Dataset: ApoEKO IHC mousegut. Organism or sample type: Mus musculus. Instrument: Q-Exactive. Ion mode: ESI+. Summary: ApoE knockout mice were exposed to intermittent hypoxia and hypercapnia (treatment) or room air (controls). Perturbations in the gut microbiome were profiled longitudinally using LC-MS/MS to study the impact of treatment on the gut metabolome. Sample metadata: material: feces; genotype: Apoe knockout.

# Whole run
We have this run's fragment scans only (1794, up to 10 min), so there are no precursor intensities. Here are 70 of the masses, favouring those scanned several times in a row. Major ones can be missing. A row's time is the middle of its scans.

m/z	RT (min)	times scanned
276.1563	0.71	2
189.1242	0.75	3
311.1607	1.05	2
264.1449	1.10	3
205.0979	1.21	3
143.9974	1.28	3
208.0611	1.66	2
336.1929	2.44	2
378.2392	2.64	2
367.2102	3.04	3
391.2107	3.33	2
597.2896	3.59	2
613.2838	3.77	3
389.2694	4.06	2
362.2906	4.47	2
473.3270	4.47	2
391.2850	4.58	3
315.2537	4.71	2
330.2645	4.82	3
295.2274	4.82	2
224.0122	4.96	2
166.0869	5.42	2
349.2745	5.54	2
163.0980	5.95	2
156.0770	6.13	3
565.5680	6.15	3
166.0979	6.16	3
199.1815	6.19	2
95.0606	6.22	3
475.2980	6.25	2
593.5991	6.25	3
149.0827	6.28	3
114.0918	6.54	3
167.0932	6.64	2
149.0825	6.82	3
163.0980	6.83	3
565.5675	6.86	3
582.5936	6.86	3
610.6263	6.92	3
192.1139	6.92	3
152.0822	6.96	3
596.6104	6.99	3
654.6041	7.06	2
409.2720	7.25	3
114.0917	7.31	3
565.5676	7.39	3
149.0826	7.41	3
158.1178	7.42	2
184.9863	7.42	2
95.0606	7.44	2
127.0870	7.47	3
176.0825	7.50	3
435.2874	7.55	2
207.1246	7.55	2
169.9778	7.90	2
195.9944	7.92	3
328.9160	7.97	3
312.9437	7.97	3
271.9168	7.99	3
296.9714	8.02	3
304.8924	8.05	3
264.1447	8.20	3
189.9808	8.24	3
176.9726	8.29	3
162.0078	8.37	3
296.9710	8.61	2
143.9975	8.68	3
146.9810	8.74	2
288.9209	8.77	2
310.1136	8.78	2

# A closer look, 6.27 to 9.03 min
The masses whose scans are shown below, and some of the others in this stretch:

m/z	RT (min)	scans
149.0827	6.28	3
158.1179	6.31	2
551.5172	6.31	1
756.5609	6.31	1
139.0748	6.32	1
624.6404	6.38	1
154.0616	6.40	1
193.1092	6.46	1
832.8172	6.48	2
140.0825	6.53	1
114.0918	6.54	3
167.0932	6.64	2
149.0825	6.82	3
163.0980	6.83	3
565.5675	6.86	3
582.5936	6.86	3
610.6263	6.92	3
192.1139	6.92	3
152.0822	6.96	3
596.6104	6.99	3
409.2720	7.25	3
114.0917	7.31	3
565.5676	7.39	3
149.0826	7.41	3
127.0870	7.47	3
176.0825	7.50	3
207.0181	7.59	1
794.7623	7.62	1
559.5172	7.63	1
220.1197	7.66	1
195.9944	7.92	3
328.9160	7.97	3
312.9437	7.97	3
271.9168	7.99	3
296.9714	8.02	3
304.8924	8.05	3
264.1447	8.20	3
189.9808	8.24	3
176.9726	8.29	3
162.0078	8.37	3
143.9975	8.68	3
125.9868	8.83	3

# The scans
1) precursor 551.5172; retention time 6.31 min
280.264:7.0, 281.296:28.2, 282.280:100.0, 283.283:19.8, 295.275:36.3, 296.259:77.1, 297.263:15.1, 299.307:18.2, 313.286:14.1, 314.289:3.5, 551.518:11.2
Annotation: Ion formula probably C34H67N2O3+.
Assigned peaks: 280.264 = C18H34NO+; 281.296 = C18H37N2+; 282.280 = C18H36NO+; 295.275 = C18H35N2O+; 296.259 = C18H34NO2+; 299.307 = C18H39N2O+; 313.286 = C18H37N2O2+; 551.518 = precursor

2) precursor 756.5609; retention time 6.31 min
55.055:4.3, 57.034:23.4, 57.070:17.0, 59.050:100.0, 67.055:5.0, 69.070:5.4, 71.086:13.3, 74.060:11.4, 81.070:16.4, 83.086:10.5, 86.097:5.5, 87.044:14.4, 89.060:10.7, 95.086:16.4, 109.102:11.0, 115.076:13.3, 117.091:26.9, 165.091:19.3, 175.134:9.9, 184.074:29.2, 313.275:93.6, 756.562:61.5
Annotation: Likely the lipid HexCer 34:0;O4 (C40H79NO10, [M+Na]+). This ion alone may not settle the call.
Assigned peaks: 55.055 = C4H7+; 57.034 = C3H5O+; 57.070 = C4H9+; 59.050 = C3H7O+; 67.055 = C5H7+; 69.070 = C5H9+; 71.086 = C5H11+; 74.060 = C3H8NO+; 81.070 = C6H9+; 83.086 = C6H11+; 86.097 = C5H12N+; 87.044 = C4H7O2+; 95.086 = C7H11+; 109.102 = C8H13+; 115.076 = C6H11O2+; 117.091 = C6H13O2+; 165.091 = C10H13O2+; 175.134 = C9H19O3+; 313.275 = C19H37O3+; 756.562 = precursor

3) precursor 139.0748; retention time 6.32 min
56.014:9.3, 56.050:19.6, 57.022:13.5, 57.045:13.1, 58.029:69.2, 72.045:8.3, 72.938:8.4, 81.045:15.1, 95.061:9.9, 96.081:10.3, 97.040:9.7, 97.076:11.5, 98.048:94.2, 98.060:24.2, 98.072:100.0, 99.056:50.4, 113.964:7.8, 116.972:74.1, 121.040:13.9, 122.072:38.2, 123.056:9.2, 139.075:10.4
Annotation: By mass alone: 123.056 C6H7N2O+, 122.072 C6H8N3+, 99.056 C4H7N2O+, 98.072 C4H8N3+, 98.060 C5H8NO+, 97.076 C5H9N2+, 97.040 C4H5N2O+, 95.061 C5H7N2+, 81.045 C4H5N2+, 72.045 C3H6NO+.

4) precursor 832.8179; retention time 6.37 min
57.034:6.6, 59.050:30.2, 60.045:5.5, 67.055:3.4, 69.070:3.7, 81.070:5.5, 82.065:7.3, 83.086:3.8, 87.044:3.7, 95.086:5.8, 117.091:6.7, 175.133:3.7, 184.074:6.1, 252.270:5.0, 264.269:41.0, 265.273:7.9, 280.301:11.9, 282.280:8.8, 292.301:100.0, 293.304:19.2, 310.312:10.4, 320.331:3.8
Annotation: By mass alone: 117.091 C6H13O2+, 95.086 C7H11+, 82.065 C5H8N+, 81.070 C6H9+, 60.045 C2H6NO+, 59.050 C3H7O+, 57.034 C3H5O+.

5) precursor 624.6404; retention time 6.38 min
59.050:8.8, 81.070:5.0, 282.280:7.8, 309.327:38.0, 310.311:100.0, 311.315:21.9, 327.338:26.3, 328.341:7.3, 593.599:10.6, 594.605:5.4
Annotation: Neutral losses: CH5N to 593.599. By mass alone: 81.070 C6H9+, 59.050 C3H7O+.

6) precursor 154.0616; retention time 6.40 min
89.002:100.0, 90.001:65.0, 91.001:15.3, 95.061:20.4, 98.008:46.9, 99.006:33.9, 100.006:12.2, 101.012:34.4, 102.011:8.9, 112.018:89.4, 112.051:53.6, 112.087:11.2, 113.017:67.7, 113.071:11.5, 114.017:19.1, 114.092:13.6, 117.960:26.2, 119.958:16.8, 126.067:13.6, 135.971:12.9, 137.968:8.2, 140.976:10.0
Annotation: Ion formula probably C6H8N3O2+. Some main peaks are unassigned, so the spectrum may be mixed.

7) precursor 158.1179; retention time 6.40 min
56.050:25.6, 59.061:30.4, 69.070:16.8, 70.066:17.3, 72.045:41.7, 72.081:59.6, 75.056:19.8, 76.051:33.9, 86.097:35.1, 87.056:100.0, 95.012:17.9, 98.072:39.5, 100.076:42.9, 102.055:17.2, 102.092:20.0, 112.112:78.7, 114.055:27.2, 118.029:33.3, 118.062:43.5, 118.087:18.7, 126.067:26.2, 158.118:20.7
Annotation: Likely formula C8H15NO2 ([M+H]+, ion C8H16NO2+).
Assigned peaks: 56.050 = C3H6N+; 69.070 = C5H9+ (C3H7NO2 lost); 70.066 = C4H8N+ (C4H8O2 lost); 72.045 = C3H6NO+ (C5H10O lost); 72.081 = C4H10N+ (C4H6O2 lost); 86.097 = C5H12N+ (C3H4O2 lost); 100.076 = C5H10NO+ (C3H6O lost); 102.055 = C4H8NO2+ (C4H8 lost); 102.092 = C5H12NO+ (C3H4O lost); 112.112 = C7H14N+ (CH2O2 lost); 114.055 = C5H8NO2+ (C3H8 lost); 118.087 = C5H12NO2+ (C3H4 lost); 158.118 = precursor

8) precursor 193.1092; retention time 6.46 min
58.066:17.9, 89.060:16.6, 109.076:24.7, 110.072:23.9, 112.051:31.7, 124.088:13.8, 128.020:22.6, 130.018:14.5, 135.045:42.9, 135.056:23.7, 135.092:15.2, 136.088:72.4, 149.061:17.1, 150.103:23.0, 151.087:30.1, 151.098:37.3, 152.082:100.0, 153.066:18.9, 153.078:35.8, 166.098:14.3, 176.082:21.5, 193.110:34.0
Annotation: Ion formula probably C9H13N4O+. This ion alone may not settle the call.
Assigned peaks: 58.066 = C3H8N+; 109.076 = C6H9N2+ (C3H4N2O lost); 110.072 = C5H8N3+ (C4H5NO lost); 112.051 = C4H6N3O+ (C5H7N lost); 124.088 = C6H10N3+ (C3H3NO lost); 135.056 = C7H7N2O+ (C2H6N2 lost); 135.092 = C8H11N2+ (CH2N2O lost); 136.088 = C7H10N3+ (C2H3NO lost); 150.103 = C8H12N3+ (HNCO lost); 151.087 = C8H11N2O+ (CH2N2 lost); 151.098 = C7H11N4+ (C2H2O lost); 152.082 = C7H10N3O+ (C2H3N lost); 153.078 = C6H9N4O+ (C3H4 lost); 166.098 = C8H12N3O+ (HCN lost); 176.082 = C9H10N3O+ (NH3 lost); 193.110 = precursor

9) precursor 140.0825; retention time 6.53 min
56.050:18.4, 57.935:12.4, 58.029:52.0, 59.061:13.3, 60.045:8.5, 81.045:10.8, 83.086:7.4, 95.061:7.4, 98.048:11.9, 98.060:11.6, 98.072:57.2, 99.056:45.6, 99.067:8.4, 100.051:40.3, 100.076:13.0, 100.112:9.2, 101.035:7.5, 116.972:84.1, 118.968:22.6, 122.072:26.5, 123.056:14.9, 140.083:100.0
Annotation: Ion formula probably C6H10N3O+.
Assigned peaks: 56.050 = C3H6N+ (C3H4N2O lost); 58.029 = C2H4NO+ (C4H6N2 lost); 59.061 = C2H7N2+ (C4H3NO lost); 60.045 = C2H6NO+ (C4H4N2 lost); 81.045 = C4H5N2+ (C2H5NO lost); 95.061 = C5H7N2+ (CH3NO lost); 98.060 = C5H8NO+ (CH2N2 lost); 98.072 = C4H8N3+ (C2H2O lost); 99.056 = C4H7N2O+ (C2H3N lost); 100.051 = C3H6N3O+ (C3H4 lost); 100.076 = C5H10NO+ (CN2 lost); 122.072 = C6H8N3+ (H2O lost); 123.056 = C6H7N2O+ (NH3 lost); 140.083 = precursor

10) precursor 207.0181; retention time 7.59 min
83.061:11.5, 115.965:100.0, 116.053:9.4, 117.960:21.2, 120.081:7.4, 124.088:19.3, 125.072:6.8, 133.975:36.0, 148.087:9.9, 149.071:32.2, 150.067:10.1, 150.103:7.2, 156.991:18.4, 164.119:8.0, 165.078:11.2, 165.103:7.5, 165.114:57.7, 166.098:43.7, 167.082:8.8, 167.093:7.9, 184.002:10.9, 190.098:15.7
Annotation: By mass alone: 83.061 C4H7N2+.

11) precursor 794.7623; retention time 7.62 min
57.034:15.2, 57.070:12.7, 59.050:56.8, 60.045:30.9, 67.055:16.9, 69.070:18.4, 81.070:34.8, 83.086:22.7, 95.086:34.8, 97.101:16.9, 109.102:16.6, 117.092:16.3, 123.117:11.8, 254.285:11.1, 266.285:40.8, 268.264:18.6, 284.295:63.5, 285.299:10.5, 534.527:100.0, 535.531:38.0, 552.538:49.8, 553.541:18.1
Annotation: [M+H]+ of C50H99NO5; a weak lead is CCCCCCCCCCCCCCCCCCCC(O)C(CO)NC(=O)CC(CCCCCCCCCC)OC(=O)CCCCCCCCCCCCCC or something close to it.
Assigned peaks: 57.034 = C3H5O+; 57.070 = C4H9+; 59.050 = C3H7O+; 60.045 = C2H6NO+; 67.055 = C5H7+; 69.070 = C5H9+; 81.070 = C6H9+; 83.086 = C6H11+; 95.086 = C7H11+; 97.101 = C7H13+; 109.102 = C8H13+; 117.092 = C6H13O2+; 123.117 = C9H15+; 254.285 = C17H36N+; 266.285 = C18H36N+; 268.264 = C17H34NO+; 284.295 = C18H38NO+; 534.527 = C35H68NO2+; 552.538 = C35H70NO3+

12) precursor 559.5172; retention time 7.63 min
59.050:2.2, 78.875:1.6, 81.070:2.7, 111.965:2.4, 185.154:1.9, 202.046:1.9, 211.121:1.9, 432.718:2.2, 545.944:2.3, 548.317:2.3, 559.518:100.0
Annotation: The ion is C34H68N2NaO2+. This ion alone may not settle the call.

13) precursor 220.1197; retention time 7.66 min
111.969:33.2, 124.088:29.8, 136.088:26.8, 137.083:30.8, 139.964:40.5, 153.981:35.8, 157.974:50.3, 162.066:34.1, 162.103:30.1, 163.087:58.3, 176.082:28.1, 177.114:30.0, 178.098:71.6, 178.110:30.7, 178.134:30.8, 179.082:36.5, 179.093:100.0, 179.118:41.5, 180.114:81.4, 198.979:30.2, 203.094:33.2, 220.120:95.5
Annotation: Ion formula probably C10H14N5O+.
Assigned peaks: 124.088 = C6H10N3+ (C4H4N2O lost); 136.088 = C7H10N3+ (C3H4N2O lost); 137.083 = C6H9N4+ (C4H5NO lost); 162.066 = C8H8N3O+ (C2H6N2 lost); 162.103 = C9H12N3+ (CH2N2O lost); 163.087 = C9H11N2O+ (CH3N3 lost); 176.082 = C9H10N3O+ (CH4N2 lost); 178.098 = C9H12N3O+ (CH2N2 lost); 178.110 = C8H12N5+ (C2H2O lost); 179.093 = C8H11N4O+ (C2H3N lost); 180.114 = C9H14N3O+ (CN2 lost); 203.094 = C10H11N4O+ (NH3 lost); 220.120 = precursor

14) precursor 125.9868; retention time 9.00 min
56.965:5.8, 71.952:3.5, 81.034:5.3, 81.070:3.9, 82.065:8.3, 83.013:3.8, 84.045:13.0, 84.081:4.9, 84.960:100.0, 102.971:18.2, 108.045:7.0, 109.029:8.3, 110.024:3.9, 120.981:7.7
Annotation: Reads as calcium adduct ion (CaC3H4NO2+).

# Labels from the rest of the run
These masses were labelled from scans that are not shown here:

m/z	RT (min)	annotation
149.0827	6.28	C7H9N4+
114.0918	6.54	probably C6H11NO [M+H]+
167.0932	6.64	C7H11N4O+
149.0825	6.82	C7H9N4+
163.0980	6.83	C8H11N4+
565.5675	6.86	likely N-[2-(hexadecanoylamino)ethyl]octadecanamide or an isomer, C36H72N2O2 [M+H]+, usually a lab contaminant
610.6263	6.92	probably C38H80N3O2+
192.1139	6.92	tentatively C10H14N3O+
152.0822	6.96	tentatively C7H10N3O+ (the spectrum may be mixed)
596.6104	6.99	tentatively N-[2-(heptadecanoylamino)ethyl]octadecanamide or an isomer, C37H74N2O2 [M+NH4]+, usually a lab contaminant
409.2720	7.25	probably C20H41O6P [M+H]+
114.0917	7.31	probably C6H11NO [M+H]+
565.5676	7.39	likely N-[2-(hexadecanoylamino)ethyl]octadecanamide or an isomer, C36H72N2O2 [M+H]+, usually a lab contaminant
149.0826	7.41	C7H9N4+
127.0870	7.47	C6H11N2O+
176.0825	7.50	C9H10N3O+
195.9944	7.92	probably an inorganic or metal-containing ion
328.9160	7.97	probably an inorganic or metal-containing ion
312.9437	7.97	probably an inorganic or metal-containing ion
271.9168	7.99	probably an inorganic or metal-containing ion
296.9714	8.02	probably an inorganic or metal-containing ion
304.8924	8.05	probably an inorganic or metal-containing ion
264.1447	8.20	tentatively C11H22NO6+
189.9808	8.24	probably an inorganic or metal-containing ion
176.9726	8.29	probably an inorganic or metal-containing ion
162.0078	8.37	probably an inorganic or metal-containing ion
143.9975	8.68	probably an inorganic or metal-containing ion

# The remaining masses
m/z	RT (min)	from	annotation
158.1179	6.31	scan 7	probably C8H15NO2 [M+H]+
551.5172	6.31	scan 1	tentatively C34H67N2O3+
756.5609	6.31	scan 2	likely HexCer 34:0;O4, C40H79NO10 [M+Na]+
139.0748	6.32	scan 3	no label
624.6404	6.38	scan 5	no label
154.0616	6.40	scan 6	tentatively C6H8N3O2+ (the spectrum may be mixed)
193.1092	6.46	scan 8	tentatively C9H13N4O+
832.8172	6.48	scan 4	no label
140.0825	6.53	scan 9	tentatively C6H10N3O+
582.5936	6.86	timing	probably [M+NH4]+ of the molecule that gives 565.5675 (likely N-[2-(hexadecanoylamino)ethyl]octadecanamide or an isomer), usually a lab contaminant
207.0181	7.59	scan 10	no label
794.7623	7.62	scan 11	tentatively CCCCCCCCCCCCCCCCCCCC(O)C(CO)NC(=O)CC(CCCCCCCCCC)OC(=O)CCCCCCCCCCCCCC or an isomer, C50H99NO5 [M+H]+
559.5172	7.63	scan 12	probably C34H68N2NaO2+
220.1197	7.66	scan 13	tentatively C10H14N5O+
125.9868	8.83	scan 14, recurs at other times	probably a calcium adduct ion (perhaps background, or a peak's tail)

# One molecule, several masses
- At 6.86 min, 2 masses probably come from one molecule, likely N-[2-(hexadecanoylamino)ethyl]octadecanamide or an isomer (C36H72N2O2), usually a lab contaminant: 565.5675 [M+H]+ and 582.5936 [M+NH4]+.